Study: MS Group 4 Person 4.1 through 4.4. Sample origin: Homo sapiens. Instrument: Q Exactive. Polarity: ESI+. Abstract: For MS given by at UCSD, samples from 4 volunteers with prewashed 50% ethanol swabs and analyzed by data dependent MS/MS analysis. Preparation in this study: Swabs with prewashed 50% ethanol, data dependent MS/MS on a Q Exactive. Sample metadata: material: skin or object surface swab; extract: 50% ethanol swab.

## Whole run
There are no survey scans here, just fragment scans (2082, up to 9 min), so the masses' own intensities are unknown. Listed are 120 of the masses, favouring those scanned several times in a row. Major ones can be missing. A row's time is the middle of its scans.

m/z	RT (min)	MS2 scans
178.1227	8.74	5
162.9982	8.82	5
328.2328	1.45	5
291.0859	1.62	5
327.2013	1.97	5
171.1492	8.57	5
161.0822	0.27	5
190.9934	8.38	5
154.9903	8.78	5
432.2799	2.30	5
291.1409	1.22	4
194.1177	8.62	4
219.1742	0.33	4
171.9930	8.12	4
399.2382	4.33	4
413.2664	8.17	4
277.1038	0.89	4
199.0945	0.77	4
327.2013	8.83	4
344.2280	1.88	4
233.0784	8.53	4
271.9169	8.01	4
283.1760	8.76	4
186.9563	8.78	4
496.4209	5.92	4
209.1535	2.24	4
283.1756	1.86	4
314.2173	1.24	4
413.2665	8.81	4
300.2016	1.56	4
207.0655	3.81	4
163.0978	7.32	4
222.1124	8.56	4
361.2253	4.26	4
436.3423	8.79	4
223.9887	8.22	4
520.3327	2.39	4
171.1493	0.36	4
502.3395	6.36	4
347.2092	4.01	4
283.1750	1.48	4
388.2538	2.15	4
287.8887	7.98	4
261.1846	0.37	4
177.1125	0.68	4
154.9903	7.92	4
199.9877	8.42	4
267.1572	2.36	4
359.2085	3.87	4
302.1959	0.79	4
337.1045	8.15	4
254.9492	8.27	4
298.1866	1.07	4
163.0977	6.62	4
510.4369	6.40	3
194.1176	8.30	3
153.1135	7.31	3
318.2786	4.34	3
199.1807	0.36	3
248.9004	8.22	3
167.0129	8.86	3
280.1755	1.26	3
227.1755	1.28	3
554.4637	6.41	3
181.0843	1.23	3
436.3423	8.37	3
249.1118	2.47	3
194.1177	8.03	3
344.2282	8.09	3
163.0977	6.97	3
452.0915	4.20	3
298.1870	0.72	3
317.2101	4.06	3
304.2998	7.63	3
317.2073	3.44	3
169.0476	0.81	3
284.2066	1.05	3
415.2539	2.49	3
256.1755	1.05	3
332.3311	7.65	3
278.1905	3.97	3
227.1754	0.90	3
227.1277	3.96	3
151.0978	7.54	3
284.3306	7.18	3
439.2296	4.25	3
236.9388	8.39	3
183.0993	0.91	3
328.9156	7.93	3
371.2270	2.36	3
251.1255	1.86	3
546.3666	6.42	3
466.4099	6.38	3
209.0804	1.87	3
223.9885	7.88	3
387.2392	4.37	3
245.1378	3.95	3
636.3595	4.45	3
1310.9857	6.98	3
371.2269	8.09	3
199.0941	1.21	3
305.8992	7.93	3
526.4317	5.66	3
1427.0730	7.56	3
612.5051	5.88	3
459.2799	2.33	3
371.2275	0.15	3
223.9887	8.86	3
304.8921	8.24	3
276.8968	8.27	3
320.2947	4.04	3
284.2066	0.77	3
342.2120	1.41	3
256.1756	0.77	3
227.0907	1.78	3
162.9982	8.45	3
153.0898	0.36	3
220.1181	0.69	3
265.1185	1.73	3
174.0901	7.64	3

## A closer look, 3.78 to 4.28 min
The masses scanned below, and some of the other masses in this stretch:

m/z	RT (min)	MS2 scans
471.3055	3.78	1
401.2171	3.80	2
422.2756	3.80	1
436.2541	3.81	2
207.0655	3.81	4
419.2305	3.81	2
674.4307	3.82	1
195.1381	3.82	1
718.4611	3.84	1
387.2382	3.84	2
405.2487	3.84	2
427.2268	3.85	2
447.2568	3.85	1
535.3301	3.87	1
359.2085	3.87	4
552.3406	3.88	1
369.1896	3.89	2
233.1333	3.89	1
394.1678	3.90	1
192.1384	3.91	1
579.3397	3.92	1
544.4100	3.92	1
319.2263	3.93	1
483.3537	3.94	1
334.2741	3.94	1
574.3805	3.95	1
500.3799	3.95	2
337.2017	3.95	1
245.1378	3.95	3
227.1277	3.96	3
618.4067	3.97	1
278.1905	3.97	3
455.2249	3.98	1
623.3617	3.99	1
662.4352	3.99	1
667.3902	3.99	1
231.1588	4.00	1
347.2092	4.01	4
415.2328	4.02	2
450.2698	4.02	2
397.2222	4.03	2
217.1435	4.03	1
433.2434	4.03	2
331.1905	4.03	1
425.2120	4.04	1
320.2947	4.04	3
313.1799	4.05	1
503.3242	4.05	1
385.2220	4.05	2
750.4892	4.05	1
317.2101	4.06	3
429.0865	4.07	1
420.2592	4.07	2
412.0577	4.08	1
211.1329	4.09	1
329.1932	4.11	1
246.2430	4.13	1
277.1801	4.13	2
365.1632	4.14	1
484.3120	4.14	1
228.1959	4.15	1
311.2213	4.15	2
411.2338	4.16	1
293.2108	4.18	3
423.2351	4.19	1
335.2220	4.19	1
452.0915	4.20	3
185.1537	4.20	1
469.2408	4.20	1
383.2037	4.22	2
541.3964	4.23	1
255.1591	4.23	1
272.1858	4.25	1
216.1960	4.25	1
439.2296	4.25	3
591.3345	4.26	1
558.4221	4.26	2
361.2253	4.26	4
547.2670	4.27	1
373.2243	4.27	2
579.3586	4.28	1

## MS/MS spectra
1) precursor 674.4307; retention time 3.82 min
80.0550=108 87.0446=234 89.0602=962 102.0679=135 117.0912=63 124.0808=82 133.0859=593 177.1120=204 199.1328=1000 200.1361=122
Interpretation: Ion C31H64NO14+, likely [M+NH4]+ of C31H60O14; structure open.
Peak assignments: 199.1328 = C11H19O3+ | 117.0912 = C6H13O2+ | 89.0602 = C4H9O2+ | 87.0446 = C4H7O2+

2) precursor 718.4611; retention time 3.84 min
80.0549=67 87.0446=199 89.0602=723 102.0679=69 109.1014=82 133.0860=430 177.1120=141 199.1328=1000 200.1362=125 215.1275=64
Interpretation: Ion C33H68NO15+, likely [M+NH4]+ of C33H64O15; structure open.
Peak assignments: 215.1275 = C11H19O4+ | 199.1328 = C11H19O3+ | 109.1014 = C8H13+ | 89.0602 = C4H9O2+ | 87.0446 = C4H7O2+

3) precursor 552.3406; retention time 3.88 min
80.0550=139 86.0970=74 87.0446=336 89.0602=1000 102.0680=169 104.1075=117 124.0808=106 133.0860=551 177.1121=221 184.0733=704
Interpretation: Fragments with one fitting formula: 104.1075 C5H14NO+, 89.0602 C4H9O2+, 87.0446 C4H7O2+, 86.0970 C5H12N+. Often a marker: 89.0602 (polyethylene glycol unit); isomers are possible.

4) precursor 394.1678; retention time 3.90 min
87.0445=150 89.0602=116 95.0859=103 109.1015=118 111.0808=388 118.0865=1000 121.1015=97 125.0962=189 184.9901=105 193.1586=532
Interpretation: Tentative formulas, best first: C20H28NO5S+, score 0.81. The first would be C20H27NO5S as [M+H]+. Under C20H28NO5S+: fragments: 193.1586 C13H21O+, 184.9901 C7H5O4S+, 125.0962 C8H13O+, 121.1015 C9H13+, 118.0865 C5H12NO2+, 111.0808 C7H11O+, 109.1015 C8H13+, 95.0859 C7H11+, 87.0445 C4H7O2+.

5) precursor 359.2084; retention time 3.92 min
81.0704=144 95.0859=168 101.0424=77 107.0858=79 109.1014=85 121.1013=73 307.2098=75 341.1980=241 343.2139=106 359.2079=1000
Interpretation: Precursor loses H2O to 341.1980. Fragments with one fitting formula: 121.1013 C9H13+, 109.1014 C8H13+, 107.0858 C8H11+, 95.0859 C7H11+, 81.0704 C6H9+.

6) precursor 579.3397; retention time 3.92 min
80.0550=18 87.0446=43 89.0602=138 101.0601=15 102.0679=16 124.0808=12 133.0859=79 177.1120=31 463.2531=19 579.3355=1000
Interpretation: Fragments with one fitting formula: 101.0601 C5H9O2+, 89.0602 C4H9O2+, 87.0446 C4H7O2+. Often a marker: 89.0602 (polyethylene glycol unit); isomers are possible. Tentative formulas, best first: C28H51O12+, score 0.12.

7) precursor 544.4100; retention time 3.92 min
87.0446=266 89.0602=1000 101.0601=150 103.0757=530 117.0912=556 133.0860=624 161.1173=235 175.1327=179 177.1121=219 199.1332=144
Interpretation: Fragments with one fitting formula: 117.0912 C6H13O2+, 103.0757 C5H11O2+, 101.0601 C5H9O2+, 89.0602 C4H9O2+, 87.0446 C4H7O2+. Often a marker: 89.0602 (polyethylene glycol unit); isomers are possible.

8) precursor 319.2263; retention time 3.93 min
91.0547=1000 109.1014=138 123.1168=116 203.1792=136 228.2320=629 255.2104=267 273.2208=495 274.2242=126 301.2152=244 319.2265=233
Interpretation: Ion C20H31O3+, likely [M+H]+ of C20H30O3; structure open.
Ranked candidates: Steviol, C=C1CC23CCC4C(C)(C(=O)O)CCCC4(C)C2CCC1(O)C3 as [M+H]+ (0.20) | Isosteviol, CC12CCC3C(CCC4C(C)(C(=O)O)CCCC34C)(CC1=O)C2 as [M+H]+ (0.18) | C=C1CCC2C(C)(C(=O)O)CCCC2(C)C1CCC(=CCO)CO as [M+H-H2O]+ (0.08) | Pterokaurene L3, C=C1CC23CCC4C(C)(C(=O)O)CCCC4(C)C2(O)CCC1C3 as [M+H]+ (0.04) | none of these (0.50)
Peak assignments: 319.2265 = C20H31O3+ precursor | 301.2152 = C20H29O2+ | 273.2208 = C19H29O+ | 255.2104 = C19H27+ | 203.1792 = C15H23+ | 123.1168 = C9H15+ | 109.1014 = C8H13+ | 91.0547 = C7H7+

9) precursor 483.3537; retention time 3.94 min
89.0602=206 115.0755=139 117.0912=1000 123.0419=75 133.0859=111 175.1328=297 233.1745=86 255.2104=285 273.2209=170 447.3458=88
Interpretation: [M+H]+ of C24H50O9; best candidate, uncertain: PPG (8), CC(O)COC(C)COC(C)COC(C)COC(C)COC(C)COC(C)COC(C)CO. Likely class: Organooxygen compounds. This scan alone may not settle the call.
Ranked candidates for C24H50O9 [M+H]+: PPG (8), CC(O)COC(C)COC(C)COC(C)COC(C)COC(C)COC(C)COC(C)CO (0.56) | OCCCOCCCOCCCOCCCOCCCOCCCOCCCOCCCO (0.03) | none of these (0.41)
Peak assignments: 255.2104 = C19H27+ | 233.1745 = C12H25O4+ | 175.1328 = C9H19O3+ | 117.0912 = C6H13O2+ | 115.0755 = C6H11O2+ | 89.0602 = C4H9O2+

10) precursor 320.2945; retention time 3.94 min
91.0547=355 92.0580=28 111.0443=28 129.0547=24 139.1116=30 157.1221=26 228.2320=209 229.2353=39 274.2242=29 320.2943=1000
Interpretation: Ion C21H38NO+, likely [M]+ of C21H38NO; structure open. Likely class: Benzene and substituted derivatives. This scan alone may not settle the call.
Ranked candidates for C21H38NO [M]+: benzyl-(2-hydroxydodecyl)-dimethylazanium, CCCCCCCCCCC(O)C[N+](C)(C)Cc1ccccc1 (0.12) | none of these (0.88)
Peak assignments: 320.2943 = C21H38NO+ precursor | 228.2320 = C14H30NO+ | 139.1116 = C9H15O+ | 91.0547 = C7H7+

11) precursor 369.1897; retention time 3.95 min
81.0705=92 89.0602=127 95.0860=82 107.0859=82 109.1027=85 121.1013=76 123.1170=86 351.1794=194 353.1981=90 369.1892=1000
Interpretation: Ion formula probably C19H29O7+.
Peak assignments: 369.1892 = C19H29O7+ precursor | 351.1794 = C19H27O6+ | 123.1170 = C9H15+ | 121.1013 = C9H13+ | 107.0859 = C8H11+ | 95.0860 = C7H11+ | 89.0602 = C4H9O2+ | 81.0705 = C6H9+

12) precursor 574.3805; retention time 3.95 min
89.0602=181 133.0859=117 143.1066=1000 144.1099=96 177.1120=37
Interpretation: Likely CCCCCC(=O)OCCOCCOCCOCCOCCOCCOCCOCCOCCOCCO (C26H52O12, [M+NH4]+).
Ranked candidates for C26H52O12 [M+NH4]+: CCCCCC(=O)OCCOCCOCCOCCOCCOCCOCCOCCOCCOCCO (0.73) | none of these (0.27)
Peak assignments: 143.1066 = C8H15O2+ (*CCOC(=O)CCCCC) | 89.0602 = C4H9O2+ (*CCOCCO)

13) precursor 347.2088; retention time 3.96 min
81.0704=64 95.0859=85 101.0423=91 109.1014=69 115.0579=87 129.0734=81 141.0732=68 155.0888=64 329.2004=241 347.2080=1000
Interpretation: Fragments with one fitting formula: 109.1014 C8H13+, 95.0859 C7H11+, 81.0704 C6H9+.

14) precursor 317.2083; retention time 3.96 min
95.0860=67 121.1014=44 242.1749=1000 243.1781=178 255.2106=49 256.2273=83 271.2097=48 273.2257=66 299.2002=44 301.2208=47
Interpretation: Ion formula C18H30NaO3+; adduct and structure open. Another ion of the same compound would help confirm this. Some main peaks are unassigned, so the spectrum may be mixed.

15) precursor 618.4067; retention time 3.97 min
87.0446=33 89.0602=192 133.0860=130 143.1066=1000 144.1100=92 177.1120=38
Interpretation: Likely CCCCCC(=O)OCCOCCOCCOCCOCCOCCOCCOCCOCCOCCOCCO (C28H56O13, [M+NH4]+).
Ranked candidates for C28H56O13 [M+NH4]+: CCCCCC(=O)OCCOCCOCCOCCOCCOCCOCCOCCOCCOCCOCCO (0.72) | CCC(C)(C)C(=O)OCCOCCOCCOCCOCCOCCOCCOCCOCCOCCOCCO (0.03) | none of these (0.25)
Peak assignments: 143.1066 = C8H15O2+ (*CCOC(=O)CCCCC) | 89.0602 = C4H9O2+ (*CCOCCO)

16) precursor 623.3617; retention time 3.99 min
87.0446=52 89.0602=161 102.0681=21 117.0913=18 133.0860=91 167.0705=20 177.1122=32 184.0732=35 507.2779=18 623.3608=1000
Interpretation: Elutes with scan 15, and the two masses fit one molecule, C28H56O13, as [M+NH4]+ there and [M+Na]+ here. [M+Na]+ of C28H56O13; best candidate, uncertain: CCCCCC(=O)OCCOCCOCCOCCOCCOCCOCCOCCOCCOCCOCCO. Another ion of the same compound would help confirm this.
Peak assignments: 623.3608 = C28H56NaO13+ precursor | 507.2779 = C22H44NaO11+ | 167.0705 = C9H11O3+ | 117.0913 = C6H13O2+ | 89.0602 = C4H9O2+ | 87.0446 = C4H7O2+

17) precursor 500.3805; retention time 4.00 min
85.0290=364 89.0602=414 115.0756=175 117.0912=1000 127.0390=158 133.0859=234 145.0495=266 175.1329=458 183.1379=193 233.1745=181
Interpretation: Elutes with scan 9, and the two masses fit one molecule, C24H50O9, as [M+H]+ there and [M+NH4]+ here. Tentatively PPG (8), CC(O)COC(C)COC(C)COC(C)COC(C)COC(C)COC(C)COC(C)CO or a related isomer (C24H50O9, [M+NH4]+). Likely class: Organooxygen compounds.
Ranked candidates for C24H50O9 [M+NH4]+: PPG (8), CC(O)COC(C)COC(C)COC(C)COC(C)COC(C)COC(C)COC(C)CO (0.18) | OCCCOCCCOCCCOCCCOCCCOCCCOCCCOCCCO (0.04) | none of these (0.78)
Peak assignments: 233.1745 = C12H25O4+ | 183.1379 = C11H19O2+ | 175.1329 = C9H19O3+ | 145.0495 = C6H9O4+ | 127.0390 = C6H7O3+ | 117.0912 = C6H13O2+ | 115.0756 = C6H11O2+ | 89.0602 = C4H9O2+ | 85.0290 = C4H5O2+

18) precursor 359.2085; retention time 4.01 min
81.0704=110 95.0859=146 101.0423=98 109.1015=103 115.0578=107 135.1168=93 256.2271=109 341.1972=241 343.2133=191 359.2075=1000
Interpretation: Fragments with one fitting formula: 135.1168 C10H15+, 109.1015 C8H13+, 95.0859 C7H11+, 81.0704 C6H9+.

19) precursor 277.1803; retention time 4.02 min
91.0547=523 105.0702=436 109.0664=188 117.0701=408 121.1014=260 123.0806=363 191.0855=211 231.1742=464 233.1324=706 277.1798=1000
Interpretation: Precursor loses CH2O2 to 231.1742. Fragments with one fitting formula: 123.0806 C8H11O+, 121.1014 C9H13+, 117.0701 C9H9+, 105.0702 C8H9+, 91.0547 C7H7+. Often a marker: 91.0547 (benzyl or tropylium); isomers are possible.

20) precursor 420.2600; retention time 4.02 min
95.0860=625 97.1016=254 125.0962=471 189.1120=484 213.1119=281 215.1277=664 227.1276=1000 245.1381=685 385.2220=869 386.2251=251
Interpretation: Ion formula probably C20H38NO8+.
Peak assignments: 385.2220 = C20H33O7+ | 245.1381 = C12H21O5+ | 227.1276 = C12H19O4+ | 215.1277 = C11H19O4+ | 213.1119 = C11H17O4+ | 189.1120 = C9H17O4+ | 125.0962 = C8H13O+ | 97.1016 = C7H13+ | 95.0860 = C7H11+

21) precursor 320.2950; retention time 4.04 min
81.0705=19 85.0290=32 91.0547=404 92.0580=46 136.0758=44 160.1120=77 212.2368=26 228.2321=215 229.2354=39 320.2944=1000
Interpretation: Ion C21H38NO+, likely [M]+ of C21H38NO; structure open.
Ranked candidates for C21H38NO [M]+: benzyl-(12-hydroxydodecyl)-dimethylazanium, C[N+](C)(CCCCCCCCCCCCO)Cc1ccccc1 (0.46) | benzyl-(2-hydroxydodecyl)-dimethylazanium, CCCCCCCCCCC(O)C[N+](C)(C)Cc1ccccc1 (0.17) | none of these (0.37)
Peak assignments: 320.2944 = C21H38NO+ precursor | 228.2321 = C14H30NO+ | 212.2368 = C14H30N+ | 160.1120 = C11H14N+ | 136.0758 = C8H10NO+ | 91.0547 = C7H7+ | 81.0705 = C6H9+

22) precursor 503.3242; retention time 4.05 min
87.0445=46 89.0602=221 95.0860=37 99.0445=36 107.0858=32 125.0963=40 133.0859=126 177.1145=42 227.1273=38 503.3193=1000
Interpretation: Fragments with one fitting formula: 125.0963 C8H13O+, 107.0858 C8H11+, 99.0445 C5H7O2+, 95.0860 C7H11+, 89.0602 C4H9O2+, 87.0445 C4H7O2+. Often a marker: 89.0602 (polyethylene glycol unit); isomers are possible.

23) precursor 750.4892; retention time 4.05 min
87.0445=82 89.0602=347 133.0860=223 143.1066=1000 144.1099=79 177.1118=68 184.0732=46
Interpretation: Ion C34H72NO16+, likely [M+NH4]+ of C34H68O16; structure open.
Ranked candidates for C34H68O16 [M+NH4]+: CCCCCC(=O)OCCOCCOCCOCCOCCOCCOCCOCCOCCOCCOCCOCCOCCOCCO (in silico) (0.20) | none of these (0.80)
Peak assignments: 143.1066 = C8H15O2+ | 89.0602 = C4H9O2+ | 87.0445 = C4H7O2+

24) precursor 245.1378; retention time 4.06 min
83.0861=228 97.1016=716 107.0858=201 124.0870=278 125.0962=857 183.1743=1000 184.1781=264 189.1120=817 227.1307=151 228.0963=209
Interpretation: Precursor loses C6H10O5 to 83.0861. Fragments with one fitting formula: 125.0962 C8H13O+, 124.0870 C6H10N3+, 107.0858 C8H11+, 97.1016 C7H13+, 83.0861 C6H11+.

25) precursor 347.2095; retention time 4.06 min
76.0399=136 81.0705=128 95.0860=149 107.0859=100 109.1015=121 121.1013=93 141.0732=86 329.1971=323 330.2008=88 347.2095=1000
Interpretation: Fragments with one fitting formula: 121.1013 C9H13+, 109.1015 C8H13+, 107.0859 C8H11+, 95.0860 C7H11+, 81.0705 C6H9+, 76.0399 C2H6NO2+.

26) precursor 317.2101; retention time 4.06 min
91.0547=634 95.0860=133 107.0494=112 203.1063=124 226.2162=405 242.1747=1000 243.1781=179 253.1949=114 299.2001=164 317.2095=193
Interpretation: Ion formula C20H29O3+; adduct and structure open. Some main peaks are unassigned, so the spectrum may be mixed.

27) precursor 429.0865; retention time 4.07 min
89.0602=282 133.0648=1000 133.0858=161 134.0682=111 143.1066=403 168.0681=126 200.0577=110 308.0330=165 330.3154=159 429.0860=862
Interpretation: Fragments with one fitting formula: 89.0602 C4H9O2+. Often a marker: 89.0602 (polyethylene glycol unit); isomers are possible.

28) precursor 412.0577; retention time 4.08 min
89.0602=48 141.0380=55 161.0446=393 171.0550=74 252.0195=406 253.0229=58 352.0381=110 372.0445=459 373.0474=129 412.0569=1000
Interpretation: Ion formula C17H13F3N3O4S+; adduct and structure open.
Peak assignments: 412.0569 = C17H13F3N3O4S+ precursor | 171.0550 = C10H7N2O+ | 161.0446 = C7H6F3N+•

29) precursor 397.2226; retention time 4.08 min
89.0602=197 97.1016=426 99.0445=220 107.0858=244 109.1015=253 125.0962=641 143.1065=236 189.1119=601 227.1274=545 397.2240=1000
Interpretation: Ion formula probably C21H33O7+. Another ion of the same compound would help confirm this.
Peak assignments: 397.2240 = C21H33O7+ precursor | 227.1274 = C12H19O4+ | 189.1119 = C9H17O4+ | 143.1065 = C8H15O2+ | 125.0962 = C8H13O+ | 109.1015 = C8H13+ | 107.0858 = C8H11+ | 99.0445 = C5H7O2+ | 97.1016 = C7H13+ | 89.0602 = C4H9O2+

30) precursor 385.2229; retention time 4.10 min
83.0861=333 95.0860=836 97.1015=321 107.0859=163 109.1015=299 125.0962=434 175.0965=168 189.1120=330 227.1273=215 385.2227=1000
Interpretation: Ion formula probably C20H33O7+. Another ion of the same compound would help confirm this.
Peak assignments: 385.2227 = C20H33O7+ precursor | 227.1273 = C12H19O4+ | 189.1120 = C9H17O4+ | 175.0965 = C8H15O4+ | 125.0962 = C8H13O+ | 109.1015 = C8H13+ | 107.0859 = C8H11+ | 97.1015 = C7H13+ | 95.0860 = C7H11+ | 83.0861 = C6H11+

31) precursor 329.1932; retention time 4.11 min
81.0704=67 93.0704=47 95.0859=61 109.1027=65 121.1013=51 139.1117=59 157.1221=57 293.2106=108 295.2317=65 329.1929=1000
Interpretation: Ion formula probably C13H25N6O4+. This spectrum alone may not be enough to confirm it.
Ranked candidates for C13H24N6O4 [M+H]+: H-Gly-Pro-Arg-OH, NCC(=O)N1CCCC1C(=O)NC(CCCN=C(N)N)C(=O)O (0.11) | none of these (0.89)
Peak assignments: 329.1929 = C13H25N6O4+ precursor | 157.1221 = C9H17O2+ | 139.1117 = C9H15O+ | 121.1013 = C9H13+ | 95.0859 = C7H11+ | 93.0704 = C7H9+ | 81.0704 = C6H9+

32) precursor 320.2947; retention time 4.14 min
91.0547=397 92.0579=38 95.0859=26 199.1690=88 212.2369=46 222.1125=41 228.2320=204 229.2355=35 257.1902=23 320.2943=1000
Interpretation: Ion C21H38NO+, likely [M]+ of C21H38NO; structure open.
Ranked candidates for C21H38NO [M]+: benzyl-(2-hydroxydodecyl)-dimethylazanium, CCCCCCCCCCC(O)C[N+](C)(C)Cc1ccccc1 (0.41) | none of these (0.59)
Peak assignments: 320.2943 = C21H38NO+ precursor | 228.2320 = C14H30NO+ | 212.2369 = C14H30N+ | 95.0859 = C7H11+ | 91.0547 = C7H7+

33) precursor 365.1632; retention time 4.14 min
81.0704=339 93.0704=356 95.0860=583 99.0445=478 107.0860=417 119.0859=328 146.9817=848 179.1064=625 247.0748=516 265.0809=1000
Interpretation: Fragments with one fitting formula: 119.0859 C9H11+, 107.0860 C8H11+, 99.0445 C5H7O2+, 95.0860 C7H11+, 93.0704 C7H9+, 81.0704 C6H9+.

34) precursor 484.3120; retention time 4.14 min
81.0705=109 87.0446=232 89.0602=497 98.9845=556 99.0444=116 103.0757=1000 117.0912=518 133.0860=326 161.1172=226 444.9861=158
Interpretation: Ion C22H46NO10+, likely [M+NH4]+ of C22H42O10; structure open. This scan alone may not settle the call.
Peak assignments: 161.1172 = C8H17O3+ | 117.0912 = C6H13O2+ | 103.0757 = C5H11O2+ | 99.0444 = C5H7O2+ | 89.0602 = C4H9O2+ | 87.0446 = C4H7O2+ | 81.0705 = C6H9+

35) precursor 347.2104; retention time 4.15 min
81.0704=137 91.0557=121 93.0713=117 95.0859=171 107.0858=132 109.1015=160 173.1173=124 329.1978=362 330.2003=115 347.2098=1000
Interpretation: Fragments with one fitting formula: 109.1015 C8H13+, 107.0858 C8H11+, 95.0859 C7H11+, 81.0704 C6H9+.

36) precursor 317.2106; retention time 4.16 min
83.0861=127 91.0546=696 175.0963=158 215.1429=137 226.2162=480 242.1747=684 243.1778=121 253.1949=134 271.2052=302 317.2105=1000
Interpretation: Ion C20H29O3+, likely [M+H]+ of C20H28O3; structure open.
Peak assignments: 317.2105 = C20H29O3+ precursor | 271.2052 = C19H27O+ | 253.1949 = C19H25+ | 215.1429 = C15H19O+ | 91.0546 = C7H7+ | 83.0861 = C6H11+

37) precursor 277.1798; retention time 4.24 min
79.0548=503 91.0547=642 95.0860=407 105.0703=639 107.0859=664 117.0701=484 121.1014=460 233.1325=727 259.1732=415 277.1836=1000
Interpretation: Fragments with one fitting formula: 121.1014 C9H13+, 117.0701 C9H9+, 107.0859 C8H11+, 105.0703 C8H9+, 95.0860 C7H11+, 91.0547 C7H7+, 79.0548 C6H7+. Often a marker: 91.0547 (benzyl or tropylium); isomers are possible.

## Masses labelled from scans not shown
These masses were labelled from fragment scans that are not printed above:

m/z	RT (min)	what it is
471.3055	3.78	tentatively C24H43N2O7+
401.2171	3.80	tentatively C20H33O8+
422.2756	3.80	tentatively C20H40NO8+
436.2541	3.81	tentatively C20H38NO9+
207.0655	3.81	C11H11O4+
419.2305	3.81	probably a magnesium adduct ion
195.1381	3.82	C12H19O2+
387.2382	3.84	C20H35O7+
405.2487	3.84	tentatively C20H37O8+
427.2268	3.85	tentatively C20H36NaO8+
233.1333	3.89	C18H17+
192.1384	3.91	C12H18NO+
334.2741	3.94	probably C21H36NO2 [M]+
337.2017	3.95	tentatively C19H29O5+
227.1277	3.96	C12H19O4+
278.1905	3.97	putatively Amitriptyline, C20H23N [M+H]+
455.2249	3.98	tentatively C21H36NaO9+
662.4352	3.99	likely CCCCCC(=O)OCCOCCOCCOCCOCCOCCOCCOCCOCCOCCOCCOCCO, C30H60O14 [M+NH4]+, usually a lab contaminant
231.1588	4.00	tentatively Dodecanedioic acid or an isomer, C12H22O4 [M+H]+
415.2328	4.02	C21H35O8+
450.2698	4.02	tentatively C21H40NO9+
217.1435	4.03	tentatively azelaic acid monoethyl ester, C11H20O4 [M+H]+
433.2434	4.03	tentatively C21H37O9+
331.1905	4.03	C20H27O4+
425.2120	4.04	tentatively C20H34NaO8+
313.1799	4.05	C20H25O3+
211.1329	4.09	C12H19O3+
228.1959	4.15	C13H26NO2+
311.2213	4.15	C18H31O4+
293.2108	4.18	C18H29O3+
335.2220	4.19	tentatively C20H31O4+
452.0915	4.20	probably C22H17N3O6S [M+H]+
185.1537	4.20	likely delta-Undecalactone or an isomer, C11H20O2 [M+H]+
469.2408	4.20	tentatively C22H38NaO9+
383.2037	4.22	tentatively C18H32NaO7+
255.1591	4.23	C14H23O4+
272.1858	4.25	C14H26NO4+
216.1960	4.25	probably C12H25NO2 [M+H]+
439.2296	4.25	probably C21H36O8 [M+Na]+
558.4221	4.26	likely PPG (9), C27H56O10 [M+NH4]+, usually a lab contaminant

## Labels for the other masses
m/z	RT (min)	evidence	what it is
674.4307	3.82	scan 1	probably C31H60O14 [M+NH4]+
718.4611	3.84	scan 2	probably C33H64O15 [M+NH4]+
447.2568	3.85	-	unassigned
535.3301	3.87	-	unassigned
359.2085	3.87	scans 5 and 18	unassigned
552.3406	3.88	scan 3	unassigned
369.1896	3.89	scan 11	tentatively C19H29O7+
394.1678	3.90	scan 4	unassigned
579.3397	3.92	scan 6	unassigned
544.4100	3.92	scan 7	unassigned
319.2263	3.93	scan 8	probably C20H30O3 [M+H]+
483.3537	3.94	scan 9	tentatively PPG (8), C24H50O9 [M+H]+, usually a lab contaminant
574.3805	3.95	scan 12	likely CCCCCC(=O)OCCOCCOCCOCCOCCOCCOCCOCCOCCOCCO, C26H52O12 [M+NH4]+, usually a lab contaminant
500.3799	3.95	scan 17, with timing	probably [M+NH4]+ of the molecule that gives 483.3537 (tentatively PPG (8)), usually a lab contaminant
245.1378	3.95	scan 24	unassigned
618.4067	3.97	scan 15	likely CCCCCC(=O)OCCOCCOCCOCCOCCOCCOCCOCCOCCOCCOCCO, C28H56O13 [M+NH4]+, usually a lab contaminant
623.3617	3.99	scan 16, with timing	probably [M+Na]+ of the molecule that gives 618.4067 (likely CCCCCC(=O)OCCOCCOCCOCCOCCOCCOCCOCCOCCOCCOCCO), usually a lab contaminant
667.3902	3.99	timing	probably [M+Na]+ of the molecule that gives 662.4352 (C30H60O14), usually a lab contaminant
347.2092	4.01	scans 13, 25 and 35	unassigned
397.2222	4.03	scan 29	tentatively C21H33O7+
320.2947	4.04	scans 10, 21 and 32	probably C21H38NO [M]+
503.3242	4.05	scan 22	unassigned
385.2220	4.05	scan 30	tentatively C20H33O7+
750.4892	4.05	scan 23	probably C34H68O16 [M+NH4]+, in a PEG-type series, so probably a contaminant
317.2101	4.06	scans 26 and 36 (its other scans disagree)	probably C20H28O3 [M+H]+
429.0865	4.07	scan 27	unassigned
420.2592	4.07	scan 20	tentatively C20H38NO8+
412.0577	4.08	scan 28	C17H13F3N3O4S+
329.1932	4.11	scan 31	tentatively C13H25N6O4+
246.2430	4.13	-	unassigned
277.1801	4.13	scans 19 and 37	unassigned
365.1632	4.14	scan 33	unassigned
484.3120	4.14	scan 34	probably C22H42O10 [M+NH4]+
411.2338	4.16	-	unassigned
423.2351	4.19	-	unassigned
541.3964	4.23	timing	probably [M+H]+ of the molecule that gives 558.4221 (likely PPG (9)), usually a lab contaminant
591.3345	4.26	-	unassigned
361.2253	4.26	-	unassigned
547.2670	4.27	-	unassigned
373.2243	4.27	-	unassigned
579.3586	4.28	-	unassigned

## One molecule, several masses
- At 3.94 min, 2 masses probably come from one molecule, tentatively PPG (8) (C24H50O9), usually a lab contaminant: 483.3537 [M+H]+ and 500.3799 [M+NH4]+.
- At 3.97 min, 2 masses probably come from one molecule, likely CCCCCC(=O)OCCOCCOCCOCCOCCOCCOCCOCCOCCOCCOCCO (C28H56O13), usually a lab contaminant: 618.4067 [M+NH4]+ and 623.3617 [M+Na]+.
- At 3.99 min, 2 masses probably come from one molecule, likely CCCCCC(=O)OCCOCCOCCOCCOCCOCCOCCOCCOCCOCCOCCOCCO (C30H60O14), usually a lab contaminant: 662.4352 [M+NH4]+ and 667.3902 [M+Na]+.
- At 4.26 min, 2 masses probably come from one molecule, likely PPG (9) (C27H56O10), usually a lab contaminant: 558.4221 [M+NH4]+ and 541.3964 [M+H]+.